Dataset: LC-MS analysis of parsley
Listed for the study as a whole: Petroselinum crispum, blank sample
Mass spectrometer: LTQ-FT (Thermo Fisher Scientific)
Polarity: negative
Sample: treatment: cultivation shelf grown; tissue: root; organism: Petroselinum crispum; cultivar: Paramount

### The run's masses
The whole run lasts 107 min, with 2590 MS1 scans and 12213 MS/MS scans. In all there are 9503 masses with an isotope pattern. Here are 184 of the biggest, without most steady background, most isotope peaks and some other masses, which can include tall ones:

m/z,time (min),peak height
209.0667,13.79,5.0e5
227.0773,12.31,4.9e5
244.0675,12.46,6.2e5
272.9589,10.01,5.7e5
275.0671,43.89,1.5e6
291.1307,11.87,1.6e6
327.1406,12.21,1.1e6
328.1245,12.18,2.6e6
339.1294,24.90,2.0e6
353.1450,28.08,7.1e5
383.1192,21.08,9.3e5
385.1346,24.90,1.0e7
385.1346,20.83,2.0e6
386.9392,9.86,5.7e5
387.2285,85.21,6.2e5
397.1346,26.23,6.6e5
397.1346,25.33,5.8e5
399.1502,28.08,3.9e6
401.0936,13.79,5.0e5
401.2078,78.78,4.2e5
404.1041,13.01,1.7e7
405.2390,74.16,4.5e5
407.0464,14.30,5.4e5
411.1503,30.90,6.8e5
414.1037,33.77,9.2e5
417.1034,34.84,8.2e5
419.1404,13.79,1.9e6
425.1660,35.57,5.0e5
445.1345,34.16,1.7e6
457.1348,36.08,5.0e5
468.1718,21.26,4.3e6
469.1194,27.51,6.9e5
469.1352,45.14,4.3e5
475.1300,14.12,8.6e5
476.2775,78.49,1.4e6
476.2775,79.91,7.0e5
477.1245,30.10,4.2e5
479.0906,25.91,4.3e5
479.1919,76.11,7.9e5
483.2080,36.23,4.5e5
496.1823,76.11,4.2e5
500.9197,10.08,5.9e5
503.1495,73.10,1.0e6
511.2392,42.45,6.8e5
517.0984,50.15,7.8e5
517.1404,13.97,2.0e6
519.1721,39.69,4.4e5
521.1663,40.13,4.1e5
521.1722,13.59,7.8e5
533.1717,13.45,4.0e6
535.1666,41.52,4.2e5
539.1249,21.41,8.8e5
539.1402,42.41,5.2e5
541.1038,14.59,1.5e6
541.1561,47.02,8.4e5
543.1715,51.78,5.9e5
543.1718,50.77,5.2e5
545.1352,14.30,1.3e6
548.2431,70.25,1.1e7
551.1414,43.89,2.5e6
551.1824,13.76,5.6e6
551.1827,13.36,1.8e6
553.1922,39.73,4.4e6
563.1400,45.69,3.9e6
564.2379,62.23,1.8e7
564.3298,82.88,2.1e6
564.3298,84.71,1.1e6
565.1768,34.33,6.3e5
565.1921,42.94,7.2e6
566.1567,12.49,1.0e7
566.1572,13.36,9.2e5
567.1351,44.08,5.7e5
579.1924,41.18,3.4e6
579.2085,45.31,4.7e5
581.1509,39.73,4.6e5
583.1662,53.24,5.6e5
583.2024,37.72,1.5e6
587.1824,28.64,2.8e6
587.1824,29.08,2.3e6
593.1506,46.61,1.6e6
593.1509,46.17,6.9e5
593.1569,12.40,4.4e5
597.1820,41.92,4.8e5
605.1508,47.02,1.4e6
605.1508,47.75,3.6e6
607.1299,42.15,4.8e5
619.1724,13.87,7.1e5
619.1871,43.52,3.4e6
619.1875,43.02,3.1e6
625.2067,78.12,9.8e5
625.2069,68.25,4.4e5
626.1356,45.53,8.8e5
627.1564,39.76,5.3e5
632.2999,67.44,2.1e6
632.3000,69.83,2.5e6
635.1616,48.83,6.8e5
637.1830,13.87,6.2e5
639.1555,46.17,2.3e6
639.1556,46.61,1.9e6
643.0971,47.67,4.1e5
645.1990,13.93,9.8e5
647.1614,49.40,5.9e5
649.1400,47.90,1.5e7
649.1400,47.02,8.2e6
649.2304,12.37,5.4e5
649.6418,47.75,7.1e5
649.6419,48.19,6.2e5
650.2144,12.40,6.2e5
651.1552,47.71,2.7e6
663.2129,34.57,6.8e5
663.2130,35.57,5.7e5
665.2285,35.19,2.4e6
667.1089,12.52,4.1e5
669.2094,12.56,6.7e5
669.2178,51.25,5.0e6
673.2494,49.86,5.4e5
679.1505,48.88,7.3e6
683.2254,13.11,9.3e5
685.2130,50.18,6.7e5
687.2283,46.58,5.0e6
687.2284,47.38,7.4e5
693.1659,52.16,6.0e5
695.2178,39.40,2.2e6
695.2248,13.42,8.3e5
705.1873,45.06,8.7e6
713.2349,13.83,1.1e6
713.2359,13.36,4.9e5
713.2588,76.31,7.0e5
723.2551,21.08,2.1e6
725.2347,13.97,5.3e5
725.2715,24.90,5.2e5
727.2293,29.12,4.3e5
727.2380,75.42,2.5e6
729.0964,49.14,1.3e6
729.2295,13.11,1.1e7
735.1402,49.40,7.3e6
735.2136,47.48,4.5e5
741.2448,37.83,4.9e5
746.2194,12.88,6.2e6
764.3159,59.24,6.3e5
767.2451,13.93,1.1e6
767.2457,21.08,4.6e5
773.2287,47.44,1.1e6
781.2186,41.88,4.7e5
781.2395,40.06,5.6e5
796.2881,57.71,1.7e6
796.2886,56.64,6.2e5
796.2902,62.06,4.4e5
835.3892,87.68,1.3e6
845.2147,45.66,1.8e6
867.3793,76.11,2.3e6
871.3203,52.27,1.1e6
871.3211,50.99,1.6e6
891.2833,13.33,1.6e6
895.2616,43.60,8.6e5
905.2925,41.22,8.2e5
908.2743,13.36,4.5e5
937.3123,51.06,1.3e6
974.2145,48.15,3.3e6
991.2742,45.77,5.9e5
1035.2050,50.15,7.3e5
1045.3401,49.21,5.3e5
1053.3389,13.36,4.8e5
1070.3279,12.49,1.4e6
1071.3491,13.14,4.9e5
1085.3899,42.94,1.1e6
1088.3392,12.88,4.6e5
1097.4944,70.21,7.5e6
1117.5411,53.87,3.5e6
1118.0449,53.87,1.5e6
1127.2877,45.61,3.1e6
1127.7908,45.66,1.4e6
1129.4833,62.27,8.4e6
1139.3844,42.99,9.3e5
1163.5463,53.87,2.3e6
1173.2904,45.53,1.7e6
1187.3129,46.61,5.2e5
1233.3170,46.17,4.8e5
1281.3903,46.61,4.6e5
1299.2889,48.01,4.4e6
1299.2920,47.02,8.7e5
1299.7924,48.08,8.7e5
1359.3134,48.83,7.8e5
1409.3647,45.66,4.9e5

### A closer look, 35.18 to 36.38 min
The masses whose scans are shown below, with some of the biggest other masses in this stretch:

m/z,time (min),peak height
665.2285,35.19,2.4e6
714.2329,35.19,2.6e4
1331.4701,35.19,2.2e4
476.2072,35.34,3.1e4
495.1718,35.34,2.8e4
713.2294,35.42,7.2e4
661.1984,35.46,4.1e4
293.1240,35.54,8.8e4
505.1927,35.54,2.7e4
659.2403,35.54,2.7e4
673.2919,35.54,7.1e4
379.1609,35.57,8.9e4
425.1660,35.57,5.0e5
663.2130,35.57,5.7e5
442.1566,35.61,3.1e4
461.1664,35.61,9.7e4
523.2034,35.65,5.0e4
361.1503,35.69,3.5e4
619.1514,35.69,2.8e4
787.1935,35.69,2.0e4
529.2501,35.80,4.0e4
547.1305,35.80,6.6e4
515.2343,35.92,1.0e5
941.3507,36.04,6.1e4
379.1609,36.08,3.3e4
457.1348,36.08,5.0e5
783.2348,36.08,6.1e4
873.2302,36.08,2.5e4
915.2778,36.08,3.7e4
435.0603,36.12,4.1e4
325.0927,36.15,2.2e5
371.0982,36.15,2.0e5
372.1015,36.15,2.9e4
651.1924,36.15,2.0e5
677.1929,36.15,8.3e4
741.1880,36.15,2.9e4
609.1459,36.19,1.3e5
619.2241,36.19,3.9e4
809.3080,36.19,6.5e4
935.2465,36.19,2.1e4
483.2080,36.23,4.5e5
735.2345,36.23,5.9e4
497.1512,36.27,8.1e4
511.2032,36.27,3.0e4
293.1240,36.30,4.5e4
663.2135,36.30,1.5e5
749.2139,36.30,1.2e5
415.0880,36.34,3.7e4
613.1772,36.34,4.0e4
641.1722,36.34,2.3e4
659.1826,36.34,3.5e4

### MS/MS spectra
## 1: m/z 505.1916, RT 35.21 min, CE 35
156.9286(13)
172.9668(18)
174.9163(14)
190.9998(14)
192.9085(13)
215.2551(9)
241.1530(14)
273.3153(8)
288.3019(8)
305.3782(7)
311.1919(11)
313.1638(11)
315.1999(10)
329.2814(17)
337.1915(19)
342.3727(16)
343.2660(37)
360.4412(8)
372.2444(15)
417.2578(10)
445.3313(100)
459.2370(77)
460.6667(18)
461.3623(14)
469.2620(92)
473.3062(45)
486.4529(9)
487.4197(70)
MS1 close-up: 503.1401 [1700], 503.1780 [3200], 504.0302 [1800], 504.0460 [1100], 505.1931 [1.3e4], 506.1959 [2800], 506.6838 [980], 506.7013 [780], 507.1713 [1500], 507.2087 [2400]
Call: Ion formula probably C20H34NaO13-. This ion alone may not settle the call. Some main peaks are unassigned, so the spectrum may be mixed.

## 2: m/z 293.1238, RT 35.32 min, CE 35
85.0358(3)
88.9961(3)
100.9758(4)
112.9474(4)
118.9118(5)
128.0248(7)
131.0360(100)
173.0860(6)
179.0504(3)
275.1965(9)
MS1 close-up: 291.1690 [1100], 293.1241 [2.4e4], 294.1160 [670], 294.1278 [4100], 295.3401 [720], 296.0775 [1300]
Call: Composition C12H21O8-; not identified further. This scan alone may not settle the call.

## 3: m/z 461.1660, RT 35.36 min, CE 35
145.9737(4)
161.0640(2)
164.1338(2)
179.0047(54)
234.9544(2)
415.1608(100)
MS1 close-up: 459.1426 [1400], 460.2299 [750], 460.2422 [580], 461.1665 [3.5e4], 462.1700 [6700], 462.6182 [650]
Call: Precursor loses CH2O2 to 415.1608. Ion formula probably C20H29O12-. Confidence 0.52.

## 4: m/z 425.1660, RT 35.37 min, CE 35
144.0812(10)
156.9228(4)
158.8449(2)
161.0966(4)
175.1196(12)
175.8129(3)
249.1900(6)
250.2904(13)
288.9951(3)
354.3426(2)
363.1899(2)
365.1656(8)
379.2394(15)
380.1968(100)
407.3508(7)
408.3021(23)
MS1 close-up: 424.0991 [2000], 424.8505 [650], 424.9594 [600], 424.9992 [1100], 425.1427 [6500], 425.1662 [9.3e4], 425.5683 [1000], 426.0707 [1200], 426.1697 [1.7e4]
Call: Ion formula probably C17H29O12-. This scan alone may not settle the call. Some main peaks are unassigned, so the spectrum may be mixed.

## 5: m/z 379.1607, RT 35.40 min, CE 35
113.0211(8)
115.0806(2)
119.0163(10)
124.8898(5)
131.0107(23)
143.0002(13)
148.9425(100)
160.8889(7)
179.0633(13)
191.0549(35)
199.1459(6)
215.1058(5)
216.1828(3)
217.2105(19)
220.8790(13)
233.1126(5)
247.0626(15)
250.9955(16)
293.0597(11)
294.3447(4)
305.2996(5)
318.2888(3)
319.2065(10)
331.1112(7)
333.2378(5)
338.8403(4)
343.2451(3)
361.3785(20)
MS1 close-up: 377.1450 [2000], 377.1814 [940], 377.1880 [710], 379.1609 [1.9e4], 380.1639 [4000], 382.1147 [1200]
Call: Comes out with scan 4, and the two masses fit one molecule, C16H28O10, as [M+HCOO]- there and [M-H]- here. The ion is then C16H27O10-.

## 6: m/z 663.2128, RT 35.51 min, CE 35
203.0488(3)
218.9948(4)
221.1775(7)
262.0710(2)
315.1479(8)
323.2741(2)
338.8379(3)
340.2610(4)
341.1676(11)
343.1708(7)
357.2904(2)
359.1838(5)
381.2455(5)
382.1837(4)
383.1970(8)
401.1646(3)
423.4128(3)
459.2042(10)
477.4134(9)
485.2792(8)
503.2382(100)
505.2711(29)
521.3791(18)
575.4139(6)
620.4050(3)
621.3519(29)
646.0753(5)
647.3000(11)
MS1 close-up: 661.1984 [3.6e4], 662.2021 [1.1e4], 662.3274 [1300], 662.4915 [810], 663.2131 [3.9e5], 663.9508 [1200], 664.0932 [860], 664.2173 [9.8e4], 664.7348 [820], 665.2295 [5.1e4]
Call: Composition C28H39O18-; not identified further. This scan alone may not settle the call. Some main peaks are unassigned, so the spectrum may be mixed.

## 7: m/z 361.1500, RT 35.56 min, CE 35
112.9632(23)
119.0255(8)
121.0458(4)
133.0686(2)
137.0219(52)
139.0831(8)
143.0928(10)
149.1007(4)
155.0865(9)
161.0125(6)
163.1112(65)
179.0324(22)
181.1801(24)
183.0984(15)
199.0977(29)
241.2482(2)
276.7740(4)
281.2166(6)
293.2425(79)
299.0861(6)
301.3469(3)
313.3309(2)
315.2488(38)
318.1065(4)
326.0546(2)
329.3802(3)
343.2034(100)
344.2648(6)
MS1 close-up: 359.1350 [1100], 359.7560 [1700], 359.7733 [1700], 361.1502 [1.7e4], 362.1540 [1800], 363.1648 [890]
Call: Precursor loses C6H10O5 to 199.0977. Ion formula probably C16H25O9-. This ion alone may not settle the call. Some main peaks are unassigned, so the spectrum may be mixed.

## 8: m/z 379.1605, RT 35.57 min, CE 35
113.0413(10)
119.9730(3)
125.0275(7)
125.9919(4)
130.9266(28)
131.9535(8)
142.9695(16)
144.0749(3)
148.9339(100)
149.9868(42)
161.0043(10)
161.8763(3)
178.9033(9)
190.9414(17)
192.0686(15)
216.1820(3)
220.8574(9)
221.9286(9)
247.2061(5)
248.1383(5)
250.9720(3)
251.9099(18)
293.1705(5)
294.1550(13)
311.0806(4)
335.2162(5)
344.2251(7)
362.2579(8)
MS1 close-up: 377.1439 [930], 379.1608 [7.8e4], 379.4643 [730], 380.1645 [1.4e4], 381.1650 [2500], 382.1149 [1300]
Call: Elutes with scan 4, and the two masses fit one molecule, C16H28O10, as [M+HCOO]- there and [M-H]- here. That would make the ion C16H27O10-.

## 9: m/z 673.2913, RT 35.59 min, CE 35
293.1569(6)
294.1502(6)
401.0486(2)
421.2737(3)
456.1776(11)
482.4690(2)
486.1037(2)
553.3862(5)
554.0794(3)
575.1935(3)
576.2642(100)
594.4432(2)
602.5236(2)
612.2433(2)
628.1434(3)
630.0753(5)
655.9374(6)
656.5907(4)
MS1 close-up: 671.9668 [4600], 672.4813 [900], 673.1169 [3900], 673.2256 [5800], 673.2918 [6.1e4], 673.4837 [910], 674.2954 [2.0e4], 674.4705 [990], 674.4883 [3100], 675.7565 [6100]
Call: Candidate ion formulas, none certain: C42H42FN2O3S- 0.23.

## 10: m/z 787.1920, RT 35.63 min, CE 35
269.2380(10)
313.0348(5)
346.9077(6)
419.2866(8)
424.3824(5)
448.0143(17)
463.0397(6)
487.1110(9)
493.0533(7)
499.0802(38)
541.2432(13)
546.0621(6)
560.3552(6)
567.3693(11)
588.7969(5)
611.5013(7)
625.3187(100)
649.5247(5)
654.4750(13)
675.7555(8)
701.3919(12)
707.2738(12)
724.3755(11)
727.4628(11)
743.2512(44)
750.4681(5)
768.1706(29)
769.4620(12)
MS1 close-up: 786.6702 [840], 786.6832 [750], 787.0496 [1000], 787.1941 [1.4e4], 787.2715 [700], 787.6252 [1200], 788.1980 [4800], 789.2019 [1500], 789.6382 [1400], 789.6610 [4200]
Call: Ion formula probably C33H39O22-. Some main peaks are unassigned, so the spectrum may be mixed.

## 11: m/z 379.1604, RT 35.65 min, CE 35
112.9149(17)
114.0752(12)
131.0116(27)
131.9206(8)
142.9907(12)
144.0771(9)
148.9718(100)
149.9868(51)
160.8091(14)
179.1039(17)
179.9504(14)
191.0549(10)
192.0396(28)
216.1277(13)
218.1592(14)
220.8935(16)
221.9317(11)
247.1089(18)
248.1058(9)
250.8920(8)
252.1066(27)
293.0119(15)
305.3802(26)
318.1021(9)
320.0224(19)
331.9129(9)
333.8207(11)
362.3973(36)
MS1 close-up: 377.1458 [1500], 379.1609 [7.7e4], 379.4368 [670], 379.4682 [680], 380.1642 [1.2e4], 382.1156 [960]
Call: This mass peaks at the same time as that of scan 4, and together they fit one molecule, C16H28O10, as [M+HCOO]- there and [M-H]- here. So this ion is probably C16H27O10-.

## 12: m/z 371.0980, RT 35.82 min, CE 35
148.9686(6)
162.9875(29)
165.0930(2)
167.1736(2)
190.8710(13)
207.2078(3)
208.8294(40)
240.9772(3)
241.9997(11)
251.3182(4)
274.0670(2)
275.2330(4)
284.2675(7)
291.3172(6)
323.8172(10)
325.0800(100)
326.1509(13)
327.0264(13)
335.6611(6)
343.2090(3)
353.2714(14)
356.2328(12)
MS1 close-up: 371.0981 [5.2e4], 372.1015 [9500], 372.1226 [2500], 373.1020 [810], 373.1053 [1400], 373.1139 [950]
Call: Ion formula probably C16H19O10-. This scan alone may not settle the call. Some main peaks are unassigned, so the spectrum may be mixed.

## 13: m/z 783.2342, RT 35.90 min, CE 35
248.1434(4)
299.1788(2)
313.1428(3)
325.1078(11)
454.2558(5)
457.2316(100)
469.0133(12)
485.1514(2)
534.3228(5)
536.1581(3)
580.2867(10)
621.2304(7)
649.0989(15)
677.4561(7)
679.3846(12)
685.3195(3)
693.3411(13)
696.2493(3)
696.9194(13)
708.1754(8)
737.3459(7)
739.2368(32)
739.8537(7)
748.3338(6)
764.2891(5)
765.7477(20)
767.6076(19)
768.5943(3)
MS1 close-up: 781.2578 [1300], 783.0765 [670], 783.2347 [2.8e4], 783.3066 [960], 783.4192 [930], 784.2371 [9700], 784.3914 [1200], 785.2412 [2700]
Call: Ion formula probably C35H43O20-.

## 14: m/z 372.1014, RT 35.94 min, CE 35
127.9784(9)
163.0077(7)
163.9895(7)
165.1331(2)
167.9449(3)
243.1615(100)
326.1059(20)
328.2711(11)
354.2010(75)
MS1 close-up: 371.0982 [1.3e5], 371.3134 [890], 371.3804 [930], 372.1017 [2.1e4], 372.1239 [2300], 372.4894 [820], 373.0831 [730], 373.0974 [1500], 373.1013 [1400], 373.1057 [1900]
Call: Ion formula probably C16H19O10-. What was isolated is the M+1 isotope of that ion.

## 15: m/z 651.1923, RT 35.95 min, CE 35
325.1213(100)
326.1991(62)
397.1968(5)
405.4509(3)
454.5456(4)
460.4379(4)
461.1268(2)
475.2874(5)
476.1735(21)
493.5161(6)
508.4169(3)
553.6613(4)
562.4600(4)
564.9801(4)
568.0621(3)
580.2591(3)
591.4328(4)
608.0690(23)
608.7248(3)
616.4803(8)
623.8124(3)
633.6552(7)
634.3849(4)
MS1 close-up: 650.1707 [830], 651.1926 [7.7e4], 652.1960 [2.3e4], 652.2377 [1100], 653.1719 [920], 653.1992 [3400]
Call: Ion formula probably C30H35O16-. This scan alone may not settle the call.

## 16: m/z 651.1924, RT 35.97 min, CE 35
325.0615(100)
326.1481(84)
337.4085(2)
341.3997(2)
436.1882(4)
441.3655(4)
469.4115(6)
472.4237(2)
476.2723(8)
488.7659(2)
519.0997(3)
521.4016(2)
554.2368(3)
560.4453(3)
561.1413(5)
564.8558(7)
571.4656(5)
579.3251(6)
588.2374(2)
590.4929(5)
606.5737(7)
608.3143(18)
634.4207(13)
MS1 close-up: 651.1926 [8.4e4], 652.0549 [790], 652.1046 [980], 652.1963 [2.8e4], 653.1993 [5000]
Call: Ion formula probably C30H35O16-. Some main peaks are unassigned, so the spectrum may be mixed.

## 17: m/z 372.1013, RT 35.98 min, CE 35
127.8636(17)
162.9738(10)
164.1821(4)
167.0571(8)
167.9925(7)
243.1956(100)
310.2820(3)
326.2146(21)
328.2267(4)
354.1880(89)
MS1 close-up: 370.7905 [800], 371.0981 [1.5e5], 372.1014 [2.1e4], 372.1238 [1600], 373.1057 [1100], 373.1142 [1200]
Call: Ion formula probably C16H19O10-. What was isolated is the M+1 isotope of that ion.

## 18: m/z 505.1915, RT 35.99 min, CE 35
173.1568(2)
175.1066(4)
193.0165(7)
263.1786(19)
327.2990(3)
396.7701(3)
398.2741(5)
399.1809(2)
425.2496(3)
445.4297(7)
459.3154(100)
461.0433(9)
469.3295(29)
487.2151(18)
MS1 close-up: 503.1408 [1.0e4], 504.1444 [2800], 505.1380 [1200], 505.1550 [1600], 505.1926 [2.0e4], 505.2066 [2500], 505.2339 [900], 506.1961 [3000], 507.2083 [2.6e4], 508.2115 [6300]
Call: Ion formula probably C20H34NaO13-. This ion alone may not settle the call. Some main peaks are unassigned, so the spectrum may be mixed.

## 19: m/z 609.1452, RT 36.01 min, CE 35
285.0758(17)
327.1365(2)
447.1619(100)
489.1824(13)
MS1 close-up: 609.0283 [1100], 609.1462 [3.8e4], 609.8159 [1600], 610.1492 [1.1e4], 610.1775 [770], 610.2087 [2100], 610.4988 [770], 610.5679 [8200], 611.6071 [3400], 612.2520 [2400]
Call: Ion formula probably C27H29O16-. This scan alone may not settle the call.

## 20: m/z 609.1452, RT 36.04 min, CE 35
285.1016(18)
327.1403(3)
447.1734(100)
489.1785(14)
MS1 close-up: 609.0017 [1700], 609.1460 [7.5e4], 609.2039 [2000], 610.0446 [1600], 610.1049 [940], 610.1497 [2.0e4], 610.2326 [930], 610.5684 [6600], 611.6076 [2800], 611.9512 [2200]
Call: Ion formula probably C27H29O16-. This scan alone may not settle the call. Some main peaks are unassigned, so the spectrum may be mixed.

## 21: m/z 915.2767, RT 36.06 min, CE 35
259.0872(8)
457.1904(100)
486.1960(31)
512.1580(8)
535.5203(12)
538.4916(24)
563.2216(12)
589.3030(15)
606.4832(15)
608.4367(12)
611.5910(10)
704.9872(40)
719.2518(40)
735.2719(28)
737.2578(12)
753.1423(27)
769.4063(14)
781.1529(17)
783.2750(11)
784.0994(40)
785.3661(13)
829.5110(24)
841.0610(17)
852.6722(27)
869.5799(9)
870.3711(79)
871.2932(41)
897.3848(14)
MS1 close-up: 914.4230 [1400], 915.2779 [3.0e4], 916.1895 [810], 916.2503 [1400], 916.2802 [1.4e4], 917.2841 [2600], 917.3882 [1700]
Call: Ion formula probably C40H51O24-. Some main peaks are unassigned, so the spectrum may be mixed.

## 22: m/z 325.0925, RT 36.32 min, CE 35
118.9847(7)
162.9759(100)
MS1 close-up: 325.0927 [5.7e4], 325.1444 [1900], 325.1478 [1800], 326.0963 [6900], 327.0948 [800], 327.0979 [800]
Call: Ion formula probably C15H17O8-. This ion alone may not settle the call. Some main peaks are unassigned, so the spectrum may be mixed.

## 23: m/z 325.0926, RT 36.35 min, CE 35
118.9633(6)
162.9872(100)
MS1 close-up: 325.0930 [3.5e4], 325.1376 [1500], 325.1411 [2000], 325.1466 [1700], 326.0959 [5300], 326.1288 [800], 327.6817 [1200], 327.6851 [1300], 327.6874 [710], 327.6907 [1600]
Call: Ion formula probably C15H17O8-. This ion alone may not settle the call.

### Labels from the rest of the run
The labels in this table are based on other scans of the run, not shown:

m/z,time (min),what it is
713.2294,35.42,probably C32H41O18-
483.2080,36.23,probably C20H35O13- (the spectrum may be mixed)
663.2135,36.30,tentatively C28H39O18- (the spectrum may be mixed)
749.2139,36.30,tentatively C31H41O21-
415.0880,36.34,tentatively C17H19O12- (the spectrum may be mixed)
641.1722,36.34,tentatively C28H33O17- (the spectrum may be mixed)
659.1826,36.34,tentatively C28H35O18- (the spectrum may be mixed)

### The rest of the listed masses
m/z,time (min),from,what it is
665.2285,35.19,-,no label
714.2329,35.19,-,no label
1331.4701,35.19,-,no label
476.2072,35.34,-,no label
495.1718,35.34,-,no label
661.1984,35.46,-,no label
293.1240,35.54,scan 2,probably C12H21O8-
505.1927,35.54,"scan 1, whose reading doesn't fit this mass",no label
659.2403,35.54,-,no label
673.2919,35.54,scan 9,no label
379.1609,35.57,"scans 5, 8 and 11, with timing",probably [M-H]- of the molecule that gives 425.1660 (tentatively C16H28O10)
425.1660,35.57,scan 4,"tentatively C17H29O12- (the spectrum may be mixed), which with 379.1609 and 442.1566 fits [M+HCOO]- of C16H28O10"
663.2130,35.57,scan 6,probably C28H39O18- (the spectrum may be mixed)
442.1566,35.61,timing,probably [M+NO3]- of the molecule that gives 425.1660 (tentatively C16H28O10)
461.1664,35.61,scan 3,tentatively C20H29O12-
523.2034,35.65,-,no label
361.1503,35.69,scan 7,tentatively C16H25O9- (the spectrum may be mixed)
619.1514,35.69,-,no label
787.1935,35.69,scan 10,tentatively C33H39O22- (the spectrum may be mixed)
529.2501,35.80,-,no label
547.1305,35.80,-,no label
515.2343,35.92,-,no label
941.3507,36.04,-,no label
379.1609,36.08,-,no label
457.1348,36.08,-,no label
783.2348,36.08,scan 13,tentatively C35H43O20-
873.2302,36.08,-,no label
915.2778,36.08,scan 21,tentatively C40H51O24- (the spectrum may be mixed)
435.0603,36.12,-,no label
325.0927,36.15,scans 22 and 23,tentatively C15H17O8- (the spectrum may be mixed)
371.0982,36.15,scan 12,tentatively C16H19O10- (the spectrum may be mixed)
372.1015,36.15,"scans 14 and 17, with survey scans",probably an isotope peak of 371.0982
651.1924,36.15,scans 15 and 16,tentatively C30H35O16-
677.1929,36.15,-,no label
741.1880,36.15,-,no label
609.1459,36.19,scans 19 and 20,tentatively C27H29O16-
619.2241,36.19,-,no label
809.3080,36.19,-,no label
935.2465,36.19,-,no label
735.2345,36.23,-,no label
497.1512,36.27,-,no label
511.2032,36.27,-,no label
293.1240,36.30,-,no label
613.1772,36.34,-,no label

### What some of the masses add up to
- At 35.57 min, 3 masses probably come from one molecule, C16H28O10: 425.1660 [M+HCOO]-, 379.1609 [M-H]- and 442.1566 [M+NO3]-.